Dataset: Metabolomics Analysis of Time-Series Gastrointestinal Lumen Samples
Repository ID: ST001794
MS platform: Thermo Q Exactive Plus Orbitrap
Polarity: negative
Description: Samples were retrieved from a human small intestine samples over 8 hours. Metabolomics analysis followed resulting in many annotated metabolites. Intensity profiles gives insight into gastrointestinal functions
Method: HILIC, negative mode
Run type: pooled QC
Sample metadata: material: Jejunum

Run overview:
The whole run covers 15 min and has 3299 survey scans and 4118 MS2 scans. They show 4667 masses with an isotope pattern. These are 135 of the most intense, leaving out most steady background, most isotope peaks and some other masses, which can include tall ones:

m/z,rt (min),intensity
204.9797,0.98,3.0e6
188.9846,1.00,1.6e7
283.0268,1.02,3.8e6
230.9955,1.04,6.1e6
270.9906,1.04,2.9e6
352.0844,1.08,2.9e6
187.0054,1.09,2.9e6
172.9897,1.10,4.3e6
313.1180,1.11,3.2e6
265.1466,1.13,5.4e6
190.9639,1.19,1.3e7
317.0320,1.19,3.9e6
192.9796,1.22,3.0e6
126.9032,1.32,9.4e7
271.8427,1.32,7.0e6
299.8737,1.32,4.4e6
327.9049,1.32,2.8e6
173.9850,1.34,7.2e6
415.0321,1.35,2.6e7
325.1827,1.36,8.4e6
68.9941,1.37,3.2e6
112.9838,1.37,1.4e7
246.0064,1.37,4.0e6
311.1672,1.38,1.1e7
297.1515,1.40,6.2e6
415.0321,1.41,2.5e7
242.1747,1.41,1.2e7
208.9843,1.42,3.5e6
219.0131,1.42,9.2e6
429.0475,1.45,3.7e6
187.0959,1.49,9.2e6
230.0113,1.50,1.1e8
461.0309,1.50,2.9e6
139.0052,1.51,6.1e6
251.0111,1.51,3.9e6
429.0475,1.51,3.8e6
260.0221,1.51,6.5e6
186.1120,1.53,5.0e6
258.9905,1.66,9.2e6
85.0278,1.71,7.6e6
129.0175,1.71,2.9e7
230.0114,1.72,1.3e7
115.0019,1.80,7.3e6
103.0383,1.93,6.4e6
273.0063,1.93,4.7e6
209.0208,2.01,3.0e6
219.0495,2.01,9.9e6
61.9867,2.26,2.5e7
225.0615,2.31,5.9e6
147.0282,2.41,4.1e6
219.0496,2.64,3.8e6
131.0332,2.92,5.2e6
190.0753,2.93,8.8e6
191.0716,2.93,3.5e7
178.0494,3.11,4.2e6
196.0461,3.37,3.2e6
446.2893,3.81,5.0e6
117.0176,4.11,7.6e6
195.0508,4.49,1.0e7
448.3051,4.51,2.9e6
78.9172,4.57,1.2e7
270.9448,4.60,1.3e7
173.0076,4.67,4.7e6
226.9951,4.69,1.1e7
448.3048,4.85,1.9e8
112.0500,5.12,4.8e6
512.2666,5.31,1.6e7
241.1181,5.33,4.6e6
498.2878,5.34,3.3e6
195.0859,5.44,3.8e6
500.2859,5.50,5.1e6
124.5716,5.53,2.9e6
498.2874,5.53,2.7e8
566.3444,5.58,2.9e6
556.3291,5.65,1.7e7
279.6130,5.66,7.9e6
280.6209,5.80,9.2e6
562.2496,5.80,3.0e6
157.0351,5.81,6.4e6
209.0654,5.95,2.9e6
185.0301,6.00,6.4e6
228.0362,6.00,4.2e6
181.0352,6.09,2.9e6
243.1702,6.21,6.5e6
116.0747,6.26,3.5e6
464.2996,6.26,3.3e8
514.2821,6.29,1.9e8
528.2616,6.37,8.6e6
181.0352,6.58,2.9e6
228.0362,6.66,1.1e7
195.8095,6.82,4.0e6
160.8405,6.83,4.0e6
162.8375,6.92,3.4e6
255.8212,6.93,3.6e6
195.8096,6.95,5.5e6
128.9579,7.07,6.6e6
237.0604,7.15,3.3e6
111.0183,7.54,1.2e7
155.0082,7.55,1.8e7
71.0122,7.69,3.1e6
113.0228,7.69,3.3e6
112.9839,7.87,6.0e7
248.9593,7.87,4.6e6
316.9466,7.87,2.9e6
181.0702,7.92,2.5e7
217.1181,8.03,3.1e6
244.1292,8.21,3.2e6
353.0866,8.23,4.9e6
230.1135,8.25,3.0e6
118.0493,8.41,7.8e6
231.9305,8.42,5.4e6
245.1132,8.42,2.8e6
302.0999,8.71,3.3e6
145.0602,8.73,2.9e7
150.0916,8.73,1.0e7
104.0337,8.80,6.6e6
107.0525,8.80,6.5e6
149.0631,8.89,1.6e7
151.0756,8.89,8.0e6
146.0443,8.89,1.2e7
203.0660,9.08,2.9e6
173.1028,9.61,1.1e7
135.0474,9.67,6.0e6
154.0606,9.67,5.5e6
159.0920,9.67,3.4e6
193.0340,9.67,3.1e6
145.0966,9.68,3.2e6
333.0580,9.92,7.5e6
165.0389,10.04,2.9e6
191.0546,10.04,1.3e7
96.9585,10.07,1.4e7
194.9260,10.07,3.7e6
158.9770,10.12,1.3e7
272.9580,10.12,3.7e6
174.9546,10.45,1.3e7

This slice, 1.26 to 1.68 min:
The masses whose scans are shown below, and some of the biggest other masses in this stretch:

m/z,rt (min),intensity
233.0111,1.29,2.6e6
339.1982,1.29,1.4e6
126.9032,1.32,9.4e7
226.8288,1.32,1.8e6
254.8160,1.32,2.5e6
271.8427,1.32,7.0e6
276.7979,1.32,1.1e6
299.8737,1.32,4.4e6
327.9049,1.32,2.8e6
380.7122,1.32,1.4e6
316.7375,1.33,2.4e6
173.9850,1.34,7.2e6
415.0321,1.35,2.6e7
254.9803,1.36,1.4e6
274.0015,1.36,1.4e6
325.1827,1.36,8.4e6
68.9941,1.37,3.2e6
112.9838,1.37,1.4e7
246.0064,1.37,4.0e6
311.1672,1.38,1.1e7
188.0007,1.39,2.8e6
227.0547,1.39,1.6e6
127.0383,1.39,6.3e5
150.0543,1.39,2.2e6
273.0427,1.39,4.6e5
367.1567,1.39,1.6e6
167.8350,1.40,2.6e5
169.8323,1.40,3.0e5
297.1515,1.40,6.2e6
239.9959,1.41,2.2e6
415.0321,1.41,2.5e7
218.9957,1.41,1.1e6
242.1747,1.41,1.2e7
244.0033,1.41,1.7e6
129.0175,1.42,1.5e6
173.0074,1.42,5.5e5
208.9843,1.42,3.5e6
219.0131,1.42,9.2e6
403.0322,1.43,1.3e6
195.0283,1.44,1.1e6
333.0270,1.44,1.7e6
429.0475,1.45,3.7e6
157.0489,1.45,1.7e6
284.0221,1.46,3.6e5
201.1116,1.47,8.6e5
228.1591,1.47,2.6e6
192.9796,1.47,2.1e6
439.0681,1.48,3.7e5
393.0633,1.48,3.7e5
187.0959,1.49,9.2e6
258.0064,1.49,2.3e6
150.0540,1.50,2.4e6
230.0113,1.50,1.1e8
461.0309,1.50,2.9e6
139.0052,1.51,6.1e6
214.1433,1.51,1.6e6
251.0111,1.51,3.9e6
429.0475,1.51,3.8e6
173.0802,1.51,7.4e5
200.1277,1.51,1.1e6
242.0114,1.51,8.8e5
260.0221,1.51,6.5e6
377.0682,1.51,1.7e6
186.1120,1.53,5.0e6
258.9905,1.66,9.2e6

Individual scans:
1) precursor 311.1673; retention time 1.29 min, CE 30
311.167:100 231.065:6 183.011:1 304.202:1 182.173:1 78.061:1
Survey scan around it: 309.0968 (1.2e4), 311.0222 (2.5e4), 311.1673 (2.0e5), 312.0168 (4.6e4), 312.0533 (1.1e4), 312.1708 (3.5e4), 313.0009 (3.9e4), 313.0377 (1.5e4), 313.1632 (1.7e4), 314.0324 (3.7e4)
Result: Ion formula C17H27O3S-; adduct and structure open. This scan alone may not settle the call.

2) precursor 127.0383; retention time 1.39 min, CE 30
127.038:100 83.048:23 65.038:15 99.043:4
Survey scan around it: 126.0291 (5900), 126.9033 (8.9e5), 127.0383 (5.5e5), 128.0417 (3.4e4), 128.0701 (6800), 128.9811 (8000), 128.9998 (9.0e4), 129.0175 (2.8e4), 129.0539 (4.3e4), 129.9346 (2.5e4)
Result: Ion formula C6H7O3-; adduct and structure open. Confidence 1.00.
Assigned peaks: 127.038 = precursor; 99.043 = C5H7O2- (loss of CO); 83.048 = C5H7O- (loss of CO2); 65.038 = C5H5- (loss of CH2O3)

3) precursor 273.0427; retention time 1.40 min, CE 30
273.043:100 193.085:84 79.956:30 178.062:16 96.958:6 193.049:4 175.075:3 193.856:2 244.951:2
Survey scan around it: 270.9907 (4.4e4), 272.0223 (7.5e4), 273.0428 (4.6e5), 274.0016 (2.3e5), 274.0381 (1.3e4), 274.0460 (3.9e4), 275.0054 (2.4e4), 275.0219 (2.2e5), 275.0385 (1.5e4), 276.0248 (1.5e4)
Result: Ion C11H13O6S-, likely [M-H]- of C11H14O6S; structure open. Confidence 0.99. Class: Organic sulfuric acids and derivatives.
Chance of each structure for C11H14O6S [M-H]-: [4-(4-hydroxybut-1-enyl)-2-methoxyphenyl] hydrogen sulfate, COc1cc(C=CCCO)ccc1OS(=O)(=O)O, p=11%; COc1cc(C=CC(C)O)ccc1OS(=O)(=O)O (in silico), p=6%; not listed, p=83%
Assigned peaks: 273.043 = precursor; 193.085 = C11H13O3- (loss of SO3); 193.049 = C10H9O4- (loss of CH4O2S); 178.062 = C10H10O3-•; 96.958 = HO4S- (loss of C11H12O2)

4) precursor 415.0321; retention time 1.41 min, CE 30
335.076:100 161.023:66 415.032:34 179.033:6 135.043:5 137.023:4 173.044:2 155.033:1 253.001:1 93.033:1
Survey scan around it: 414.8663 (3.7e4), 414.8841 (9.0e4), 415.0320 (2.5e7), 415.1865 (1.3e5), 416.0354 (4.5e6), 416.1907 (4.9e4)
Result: Tentative composition C16H15O11S-. Confidence 0.58.
Chance of each structure for C16H16O11S [M-H]-: O=C(C=Cc1ccc(O)c(O)c1)OC1CC(C(=O)O)=CC(O)C1OS(=O)(=O)O, p=27%; not listed, p=73%
Assigned peaks: 415.032 = precursor; 335.076 = C16H15O8- (loss of SO3); 179.033 = C9H7O4-; 161.023 = C9H5O3-; 137.023 = C7H5O3-; 135.043 = C8H7O2-

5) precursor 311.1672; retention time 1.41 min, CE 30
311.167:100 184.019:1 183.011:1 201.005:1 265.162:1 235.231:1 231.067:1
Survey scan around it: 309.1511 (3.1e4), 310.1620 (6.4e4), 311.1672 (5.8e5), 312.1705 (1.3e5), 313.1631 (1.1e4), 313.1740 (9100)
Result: Ion formula C17H27O3S-; adduct and structure open. This scan alone may not settle the call. Confidence 0.98.
Assigned peaks: 311.167 = precursor; 265.162 = C16H25OS- (loss of CH2O2); 184.019 = C8H8O3S-•; 183.011 = C8H7O3S- (loss of C9H20)

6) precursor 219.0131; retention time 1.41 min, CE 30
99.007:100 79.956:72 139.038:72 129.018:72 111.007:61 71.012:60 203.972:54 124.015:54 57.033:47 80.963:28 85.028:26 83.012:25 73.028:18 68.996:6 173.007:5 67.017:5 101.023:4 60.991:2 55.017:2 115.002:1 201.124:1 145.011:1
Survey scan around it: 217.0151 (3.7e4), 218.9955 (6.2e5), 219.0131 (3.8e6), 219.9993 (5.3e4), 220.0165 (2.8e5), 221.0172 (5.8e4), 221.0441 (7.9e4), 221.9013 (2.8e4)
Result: Ion formula C7H7O8-; adduct and structure open. Confidence 0.91.
Assigned peaks: 173.007 = C6H5O6- (loss of CH2O2); 129.018 = C5H5O4- (loss of C2H2O4); 124.015 = C6H4O3-•; 111.007 = C5H3O3- (loss of C2H4O5); 101.023 = C4H5O3- (loss of C3H2O5); 99.007 = C4H3O3- (loss of C3H4O5); 85.028 = C4H5O2- (loss of C3H2O6); 83.012 = C4H3O2- (loss of C3H4O6); 73.028 = C3H5O2- (loss of C4H2O6); 71.012 = C3H3O2- (loss of C4H4O6); 68.996 = C3HO2- (loss of C4H6O6); 67.017 = C4H3O- (loss of C3H4O7); 57.033 = C3H5O- (loss of C4H2O7)

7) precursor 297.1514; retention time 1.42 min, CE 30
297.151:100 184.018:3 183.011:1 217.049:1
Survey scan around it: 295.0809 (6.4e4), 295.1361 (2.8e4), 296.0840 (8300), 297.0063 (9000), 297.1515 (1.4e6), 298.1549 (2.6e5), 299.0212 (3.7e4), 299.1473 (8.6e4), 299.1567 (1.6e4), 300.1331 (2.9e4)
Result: Ion C16H25O3S-, likely [M-H]- of C16H26O3S; structure open. Confidence 0.92. Class: Benzene and substituted derivatives. This scan alone may not settle the call.
Chance of each structure for C16H26O3S [M-H]-: 4-decan-2-ylbenzenesulfonic acid, CCCCCCCCC(C)c1ccc(S(=O)(=O)O)cc1, p=21%; 4-decan-3-ylbenzenesulfonic acid, CCCCCCCC(CC)c1ccc(S(=O)(=O)O)cc1, p=5%; C10-LAS, CCCCCCC(CCC)c1ccc(S(=O)(=O)O)cc1, p=4%; 4-decan-5-ylbenzenesulfonic acid, CCCCCC(CCCC)c1ccc(S(=O)(=O)O)cc1, p=4%; not listed, p=66%
Assigned peaks: 297.151 = precursor; 184.018 = C8H8O3S-•; 183.011 = C8H7O3S- (loss of C8H18)

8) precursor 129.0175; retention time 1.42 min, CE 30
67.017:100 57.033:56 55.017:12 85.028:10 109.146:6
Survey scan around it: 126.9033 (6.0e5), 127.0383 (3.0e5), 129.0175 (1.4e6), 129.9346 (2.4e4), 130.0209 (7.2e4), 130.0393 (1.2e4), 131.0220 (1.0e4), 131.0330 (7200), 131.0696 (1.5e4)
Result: Elutes with scan 6, which has this ion among its fragments, so it may be a piece formed before the scan. From this scan alone: Ion C5H5O4-, likely [M-H]- of C5H6O4; structure open. Confidence 0.98.
Chance of each structure for C5H6O4 [M-H]-: 3-hydroxy-2,3-dihydrofuran-5-carboxylic acid, O=C(O)C1=CC(O)CO1, p=7%; 5-hydroxy-5-(hydroxymethyl)furan-2-one, O=C1C=CC(O)(CO)O1, p=5%; O=C(O)C(O)=CC=CO (in silico), p=3%; not listed, p=85%
Assigned peaks: 85.028 = C4H5O2- (loss of CO2); 67.017 = C4H3O- (loss of CH2O3); 57.033 = C3H5O- (loss of C2O3); 55.017 = C3H3O- (loss of C2H2O3)

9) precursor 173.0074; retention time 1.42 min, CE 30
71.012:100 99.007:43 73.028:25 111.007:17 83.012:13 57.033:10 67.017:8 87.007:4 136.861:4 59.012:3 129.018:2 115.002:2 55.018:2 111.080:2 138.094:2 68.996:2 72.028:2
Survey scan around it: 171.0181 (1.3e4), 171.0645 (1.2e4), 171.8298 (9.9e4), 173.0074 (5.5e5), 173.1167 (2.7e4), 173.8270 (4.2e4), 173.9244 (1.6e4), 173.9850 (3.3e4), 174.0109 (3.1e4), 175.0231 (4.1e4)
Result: Ion C6H5O6-, likely [M-H]- of C6H6O6; structure open. Confidence 0.91.
Assigned peaks: 111.007 = C5H3O3- (loss of CH2O3); 99.007 = C4H3O3- (loss of C2H2O3); 87.007 = C3H3O3- (loss of C3H2O3); 83.012 = C4H3O2- (loss of C2H2O4); 73.028 = C3H5O2- (loss of C3O4); 71.012 = C3H3O2- (loss of C3H2O4); 67.017 = C4H3O- (loss of C2H2O5); 57.033 = C3H5O- (loss of C3O5)

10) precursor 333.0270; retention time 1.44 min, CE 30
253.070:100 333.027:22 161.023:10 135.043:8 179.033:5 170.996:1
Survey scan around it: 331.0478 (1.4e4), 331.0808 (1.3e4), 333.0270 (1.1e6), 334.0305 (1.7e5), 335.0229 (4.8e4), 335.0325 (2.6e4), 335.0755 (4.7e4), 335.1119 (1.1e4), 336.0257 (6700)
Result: Ion C12H13O9S-, likely [M-H]- of C12H14O9S; structure open. Confidence 0.99.
Chance of each structure for C12H14O9S [M-H]-: O=C(C=Cc1ccc(O)c(O)c1)OCC(CO)OS(=O)(=O)O (in silico), p=7%; O=C(C=Cc1ccc(O)c(O)c1)OCC(O)COS(=O)(=O)O (in silico), p=5%; not listed, p=88%
Assigned peaks: 333.027 = precursor; 253.070 = C12H13O6- (loss of SO3); 179.033 = C9H7O4- (loss of C3H6O5S); 161.023 = C9H5O3- (loss of C3H8O6S); 135.043 = C8H7O2- (loss of C4H6O7S)

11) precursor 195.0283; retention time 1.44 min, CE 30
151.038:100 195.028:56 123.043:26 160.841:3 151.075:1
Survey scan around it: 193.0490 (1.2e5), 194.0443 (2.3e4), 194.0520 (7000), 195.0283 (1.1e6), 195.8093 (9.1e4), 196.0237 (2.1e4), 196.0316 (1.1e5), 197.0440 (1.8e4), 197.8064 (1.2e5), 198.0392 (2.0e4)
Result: Ion C9H7O5-, likely [M-H]- of C9H8O5; structure open. Confidence 0.91.
Assigned peaks: 195.028 = precursor; 151.038 = C8H7O3- (loss of CO2); 123.043 = C7H7O2- (loss of C2O3)

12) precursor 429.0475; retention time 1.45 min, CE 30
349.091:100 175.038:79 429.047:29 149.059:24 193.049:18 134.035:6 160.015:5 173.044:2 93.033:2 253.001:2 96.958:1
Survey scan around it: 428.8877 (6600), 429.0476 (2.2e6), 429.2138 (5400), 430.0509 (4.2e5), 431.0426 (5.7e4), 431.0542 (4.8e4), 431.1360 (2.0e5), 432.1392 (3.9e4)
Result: Ion C17H17O11S-, likely [M-H]- of C17H18O11S; structure open. Confidence 0.98. Class: Cinnamic acids and derivatives.
Chance of each structure for C17H18O11S [M-H]-: COc1cc(C=CC(=O)OC2CC3(O)CC(OC3=O)C2O)ccc1OS(=O)(=O)O (in silico), p=13%; COc1cc(C=CC(=O)OC2C(O)CC3(O)CC2OC3=O)ccc1OS(=O)(=O)O (in silico), p=4%; COc1cc(C=CC(=O)OC2CC(C(=O)O)=CC(O)C2OS(=O)(=O)O)ccc1O (in silico), p=3%; not listed, p=80%
Assigned peaks: 429.047 = precursor; 349.091 = C17H17O8- (loss of SO3); 193.049 = C10H9O4-; 175.038 = C10H7O3-; 149.059 = C9H9O2-

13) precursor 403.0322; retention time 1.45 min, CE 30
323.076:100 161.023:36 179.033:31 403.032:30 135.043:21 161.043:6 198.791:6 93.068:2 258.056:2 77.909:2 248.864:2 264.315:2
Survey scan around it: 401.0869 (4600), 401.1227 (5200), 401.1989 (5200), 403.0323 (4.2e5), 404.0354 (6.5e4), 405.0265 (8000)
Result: Tentative composition C15H15O11S-. Confidence 0.64.
Chance of each structure for C15H16O11S [M-H]-: O=C(C=Cc1ccc(O)c(O)c1)OCC(O)C1CC(OS(=O)(=O)O)C(=O)O1 (in silico), p=7%; O=C(C=Cc1ccc(O)c(O)c1)OCC(OS(=O)(=O)O)C1CC(O)C(=O)O1 (in silico), p=3%; not listed, p=90%
Assigned peaks: 403.032 = precursor; 323.076 = C15H15O8- (loss of SO3); 179.033 = C9H7O4-; 161.043 = C6H9O5-; 161.023 = C9H5O3-; 135.043 = C8H7O2-

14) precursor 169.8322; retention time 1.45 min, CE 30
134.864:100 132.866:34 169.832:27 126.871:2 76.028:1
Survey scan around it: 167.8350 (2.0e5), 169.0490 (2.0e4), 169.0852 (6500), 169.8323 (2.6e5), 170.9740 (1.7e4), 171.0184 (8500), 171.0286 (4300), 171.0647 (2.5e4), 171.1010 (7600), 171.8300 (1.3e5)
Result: Likely inorganic or metal-containing ion. This scan alone may not settle the call. Confidence 0.78.

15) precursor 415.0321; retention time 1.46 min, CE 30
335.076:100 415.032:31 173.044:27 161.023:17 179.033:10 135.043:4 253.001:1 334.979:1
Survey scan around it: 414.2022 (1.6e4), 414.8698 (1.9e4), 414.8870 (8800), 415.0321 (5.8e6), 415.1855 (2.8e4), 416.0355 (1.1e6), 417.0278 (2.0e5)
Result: Tentative composition C16H15O11S-. Confidence 0.58.
Chance of each structure for C16H16O11S [M-H]-: O=C(C=Cc1ccc(O)c(O)c1)OC1CC(C(=O)O)=CC(O)C1OS(=O)(=O)O, p=27%; not listed, p=73%
Assigned peaks: 415.032 = precursor; 335.076 = C16H15O8- (loss of SO3); 179.033 = C9H7O4-; 173.044 = C7H9O5-; 161.023 = C9H5O3-; 135.043 = C8H7O2-

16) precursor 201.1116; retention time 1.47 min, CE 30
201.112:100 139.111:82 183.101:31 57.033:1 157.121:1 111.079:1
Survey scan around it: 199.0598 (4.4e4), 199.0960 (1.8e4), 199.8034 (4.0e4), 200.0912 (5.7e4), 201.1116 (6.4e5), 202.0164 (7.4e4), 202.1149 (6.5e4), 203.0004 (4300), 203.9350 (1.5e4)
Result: Putatively Sebacic acid (C10H18O4, [M-H]-): O=C(O)CCCCCCCCC(=O)O Shorthand FA 10:1;O2.
Assigned peaks: 201.112 = precursor; 183.101 = C10H15O3- (loss of H2O); 157.121 = C9H17O2- (loss of CO2); 139.111 = C9H15O- (loss of CH2O3); 111.079 = C7H11O- (loss of C3H6O3); 57.033 = C3H5O- (loss of C7H12O3)

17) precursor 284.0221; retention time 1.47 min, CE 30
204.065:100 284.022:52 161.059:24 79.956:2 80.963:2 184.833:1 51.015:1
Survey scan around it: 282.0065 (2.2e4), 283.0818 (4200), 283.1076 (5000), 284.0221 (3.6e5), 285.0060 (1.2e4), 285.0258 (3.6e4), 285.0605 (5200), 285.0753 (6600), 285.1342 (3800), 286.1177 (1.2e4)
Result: Ion C11H10NO6S-, likely [M-H]- of C11H11NO6S; structure open. Confidence 0.99.
Assigned peaks: 284.022 = precursor; 204.065 = C11H10NO3- (loss of SO3); 161.059 = C10H9O2- (loss of CHNO4S)

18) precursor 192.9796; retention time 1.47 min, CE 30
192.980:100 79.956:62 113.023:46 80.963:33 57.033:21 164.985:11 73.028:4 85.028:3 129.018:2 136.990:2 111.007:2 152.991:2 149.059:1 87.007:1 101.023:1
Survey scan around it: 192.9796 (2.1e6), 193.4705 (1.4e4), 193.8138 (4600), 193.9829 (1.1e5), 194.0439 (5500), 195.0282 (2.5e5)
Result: Ion C5H5O6S-, likely [M-H]- of C5H6O6S; structure open. Confidence 0.97.
Assigned peaks: 192.980 = precursor; 164.985 = C4H5O5S- (loss of CO); 113.023 = C5H5O3- (loss of SO3); 85.028 = C4H5O2- (loss of CO4S); 80.963 = HO3S- (loss of C5H4O3); 73.028 = C3H5O2- (loss of C2O4S); 57.033 = C3H5O- (loss of C2O5S)

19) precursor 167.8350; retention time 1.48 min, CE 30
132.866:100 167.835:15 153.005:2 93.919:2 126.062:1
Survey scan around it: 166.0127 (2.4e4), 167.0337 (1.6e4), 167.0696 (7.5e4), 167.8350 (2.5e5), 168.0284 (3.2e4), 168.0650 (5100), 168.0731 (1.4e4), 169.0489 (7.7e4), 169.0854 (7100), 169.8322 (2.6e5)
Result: Likely inorganic or metal-containing ion. Confidence 0.65.

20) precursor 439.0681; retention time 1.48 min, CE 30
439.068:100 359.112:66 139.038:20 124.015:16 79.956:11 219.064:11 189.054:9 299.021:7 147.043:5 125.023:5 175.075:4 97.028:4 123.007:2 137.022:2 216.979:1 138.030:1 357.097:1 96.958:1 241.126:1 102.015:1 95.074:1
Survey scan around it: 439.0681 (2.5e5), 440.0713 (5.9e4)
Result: Ion formula C19H19O10S-; adduct and structure open. This ion alone may not settle the call. Confidence 0.93.
Assigned peaks: 439.068 = precursor; 359.112 = C19H19O7- (loss of SO3); 299.021 = C12H11O7S- (loss of C7H8O3); 219.064 = C12H11O4-; 189.054 = C11H9O3-; 175.075 = C11H11O2-; 147.043 = C9H7O2-; 139.038 = C7H7O3-; 125.023 = C6H5O3-; 124.015 = C6H4O3-•; 97.028 = C5H5O2-

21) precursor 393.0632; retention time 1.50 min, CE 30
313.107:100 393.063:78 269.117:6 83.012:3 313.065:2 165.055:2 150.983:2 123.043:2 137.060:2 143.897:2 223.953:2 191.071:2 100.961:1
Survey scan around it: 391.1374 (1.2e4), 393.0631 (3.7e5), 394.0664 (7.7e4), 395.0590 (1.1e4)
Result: Ion C18H17O8S-, likely [M-H]- of C18H18O8S; structure open. Confidence 0.95. Class: Furanoid lignans.
Assigned peaks: 393.063 = precursor; 313.107 = C18H17O5- (loss of SO3); 269.117 = C17H17O3- (loss of CO5S)

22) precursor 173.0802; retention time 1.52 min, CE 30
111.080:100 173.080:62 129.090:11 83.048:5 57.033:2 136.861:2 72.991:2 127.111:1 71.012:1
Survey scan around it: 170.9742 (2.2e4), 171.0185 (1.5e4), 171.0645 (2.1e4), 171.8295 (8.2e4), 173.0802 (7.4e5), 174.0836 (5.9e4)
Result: [M-H]- of C8H14O4, probably Suberic acid, O=C(O)CCCCCCC(=O)O. Confidence 0.82. Class: Fatty Acyls.
Chance of each structure for C8H14O4 [M-H]-: Suberic acid, O=C(O)CCCCCCC(=O)O, p=82%; not listed, p=18%
Assigned peaks: 173.080 = precursor; 129.090 = C7H13O2- (loss of CO2); 111.080 = C7H11O- (loss of CH2O3); 83.048 = C5H7O- (loss of C3H6O3)

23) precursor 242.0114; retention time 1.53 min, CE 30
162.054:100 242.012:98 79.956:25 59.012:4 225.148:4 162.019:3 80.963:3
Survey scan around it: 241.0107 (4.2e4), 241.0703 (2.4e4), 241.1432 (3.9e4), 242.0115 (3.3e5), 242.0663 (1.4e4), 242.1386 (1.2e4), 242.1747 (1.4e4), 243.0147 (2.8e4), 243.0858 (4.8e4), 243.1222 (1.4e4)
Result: Ion C9H8NO5S-, likely [M-H]- of C9H9NO5S; structure open. Confidence 0.99. Class: Organic sulfuric acids and derivatives.
Assigned peaks: 242.012 = precursor; 162.054 = C9H8NO2- (loss of SO3); 59.012 = C2H3O2- (loss of C7H5NO3S)

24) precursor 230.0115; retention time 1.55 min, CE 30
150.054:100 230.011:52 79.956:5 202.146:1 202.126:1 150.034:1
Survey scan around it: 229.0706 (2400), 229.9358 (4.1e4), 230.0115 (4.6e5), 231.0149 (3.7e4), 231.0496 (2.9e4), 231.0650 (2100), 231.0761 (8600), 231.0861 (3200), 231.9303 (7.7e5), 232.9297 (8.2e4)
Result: Ion formula C8H8NO5S-; adduct and structure open. Confidence 0.99.
Assigned peaks: 230.011 = precursor; 150.054 = C8H8NO2- (loss of SO3)

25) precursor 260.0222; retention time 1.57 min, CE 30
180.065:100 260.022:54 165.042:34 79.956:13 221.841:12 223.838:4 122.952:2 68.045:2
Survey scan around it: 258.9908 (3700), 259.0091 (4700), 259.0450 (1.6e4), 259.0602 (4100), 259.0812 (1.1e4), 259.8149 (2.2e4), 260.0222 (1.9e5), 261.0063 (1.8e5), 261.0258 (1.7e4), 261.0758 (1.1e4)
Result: Ion C9H10NO6S-, likely [M-H]- of C9H11NO6S; structure open. Confidence 0.99.
Chance of each structure for C9H11NO6S [M-H]-: (4-acetamido-2-methoxyphenyl) hydrogen sulfate, COc1cc(NC(C)=O)ccc1OS(=O)(=O)O, p=33%; not listed, p=67%
Assigned peaks: 260.022 = precursor; 180.065 = C9H10NO3- (loss of SO3); 165.042 = C8H7NO3-•

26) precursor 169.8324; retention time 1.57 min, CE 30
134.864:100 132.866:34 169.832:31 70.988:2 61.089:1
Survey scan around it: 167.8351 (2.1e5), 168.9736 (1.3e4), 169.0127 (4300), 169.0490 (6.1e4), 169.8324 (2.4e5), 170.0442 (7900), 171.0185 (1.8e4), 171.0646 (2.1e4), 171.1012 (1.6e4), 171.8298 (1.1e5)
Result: Likely inorganic or metal-containing ion. This scan alone may not settle the call. Confidence 0.77.

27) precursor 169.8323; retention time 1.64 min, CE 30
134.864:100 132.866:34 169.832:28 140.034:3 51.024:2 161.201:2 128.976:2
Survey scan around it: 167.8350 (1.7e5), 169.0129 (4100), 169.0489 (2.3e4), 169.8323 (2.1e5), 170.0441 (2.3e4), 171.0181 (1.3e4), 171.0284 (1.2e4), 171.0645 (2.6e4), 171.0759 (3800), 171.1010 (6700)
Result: Likely inorganic or metal-containing ion. This scan alone may not settle the call. Confidence 0.78.

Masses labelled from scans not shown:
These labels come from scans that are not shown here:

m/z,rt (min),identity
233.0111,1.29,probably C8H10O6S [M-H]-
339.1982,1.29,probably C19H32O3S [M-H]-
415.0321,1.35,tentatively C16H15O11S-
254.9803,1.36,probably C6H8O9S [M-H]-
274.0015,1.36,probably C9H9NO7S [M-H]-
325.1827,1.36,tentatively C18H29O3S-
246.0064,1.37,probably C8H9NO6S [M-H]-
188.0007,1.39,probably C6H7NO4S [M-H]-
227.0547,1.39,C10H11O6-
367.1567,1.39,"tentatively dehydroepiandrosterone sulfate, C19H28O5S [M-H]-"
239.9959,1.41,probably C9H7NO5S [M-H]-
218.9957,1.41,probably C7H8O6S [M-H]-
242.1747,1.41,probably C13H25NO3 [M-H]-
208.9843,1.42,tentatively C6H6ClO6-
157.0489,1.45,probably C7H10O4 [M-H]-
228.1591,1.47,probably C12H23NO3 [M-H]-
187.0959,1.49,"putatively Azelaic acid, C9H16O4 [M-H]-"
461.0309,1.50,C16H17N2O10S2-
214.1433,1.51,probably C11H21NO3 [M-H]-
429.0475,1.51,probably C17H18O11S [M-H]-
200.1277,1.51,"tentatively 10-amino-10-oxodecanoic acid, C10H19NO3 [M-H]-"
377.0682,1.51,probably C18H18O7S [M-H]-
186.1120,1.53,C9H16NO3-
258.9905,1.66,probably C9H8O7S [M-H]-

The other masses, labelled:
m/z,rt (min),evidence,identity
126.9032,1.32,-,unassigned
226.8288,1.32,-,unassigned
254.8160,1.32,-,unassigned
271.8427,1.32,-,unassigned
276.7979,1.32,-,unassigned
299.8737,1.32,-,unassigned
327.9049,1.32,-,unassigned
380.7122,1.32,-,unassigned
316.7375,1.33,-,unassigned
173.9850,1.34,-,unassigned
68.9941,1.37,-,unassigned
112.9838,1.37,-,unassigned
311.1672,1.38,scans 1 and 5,probably C17H27O3S-
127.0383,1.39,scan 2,C6H7O3-
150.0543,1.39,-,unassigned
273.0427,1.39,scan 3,probably C11H14O6S [M-H]-
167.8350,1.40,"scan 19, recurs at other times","probably an inorganic or metal-containing ion (perhaps background, or a peak's tail)"
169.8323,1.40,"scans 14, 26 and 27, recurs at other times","probably an inorganic or metal-containing ion (perhaps background, or a peak's tail)"
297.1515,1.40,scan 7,probably C16H26O3S [M-H]-
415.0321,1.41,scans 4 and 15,tentatively C16H15O11S-
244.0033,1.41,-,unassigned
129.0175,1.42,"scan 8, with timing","C5H5O4-, probably an in-source fragment of the molecule that gives 219.0131 (C7H7O8-)"
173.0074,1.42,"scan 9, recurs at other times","probably C6H6O6 [M-H]- (perhaps background, or a peak's tail)"
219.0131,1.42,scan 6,C7H7O8-
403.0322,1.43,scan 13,tentatively C15H15O11S-
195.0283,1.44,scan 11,probably C9H8O5 [M-H]-
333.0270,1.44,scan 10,probably C12H14O9S [M-H]-
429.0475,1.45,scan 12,probably C17H18O11S [M-H]-
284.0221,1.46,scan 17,probably C11H11NO6S [M-H]-
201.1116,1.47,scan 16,"putatively Sebacic acid, C10H18O4 [M-H]-"
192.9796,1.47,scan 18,probably C5H6O6S [M-H]-
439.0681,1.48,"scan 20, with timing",probably [M+HCOO]- of the molecule that gives 393.0633 (C18H18O8S)
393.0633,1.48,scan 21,probably C18H18O8S [M-H]-
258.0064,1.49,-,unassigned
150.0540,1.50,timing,probably an in-source fragment of the molecule that gives 230.0113 (C8H8NO5S-)
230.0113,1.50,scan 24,C8H8NO5S-
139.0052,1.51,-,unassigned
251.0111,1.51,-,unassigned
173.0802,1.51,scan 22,"likely Suberic acid, C8H14O4 [M-H]-"
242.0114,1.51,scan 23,probably C9H9NO5S [M-H]-
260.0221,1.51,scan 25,probably C9H11NO6S [M-H]-

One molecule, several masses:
- At 1.48 min, 2 masses probably come from one molecule, C18H18O8S: 393.0633 [M-H]- and 439.0681 [M+HCOO]-.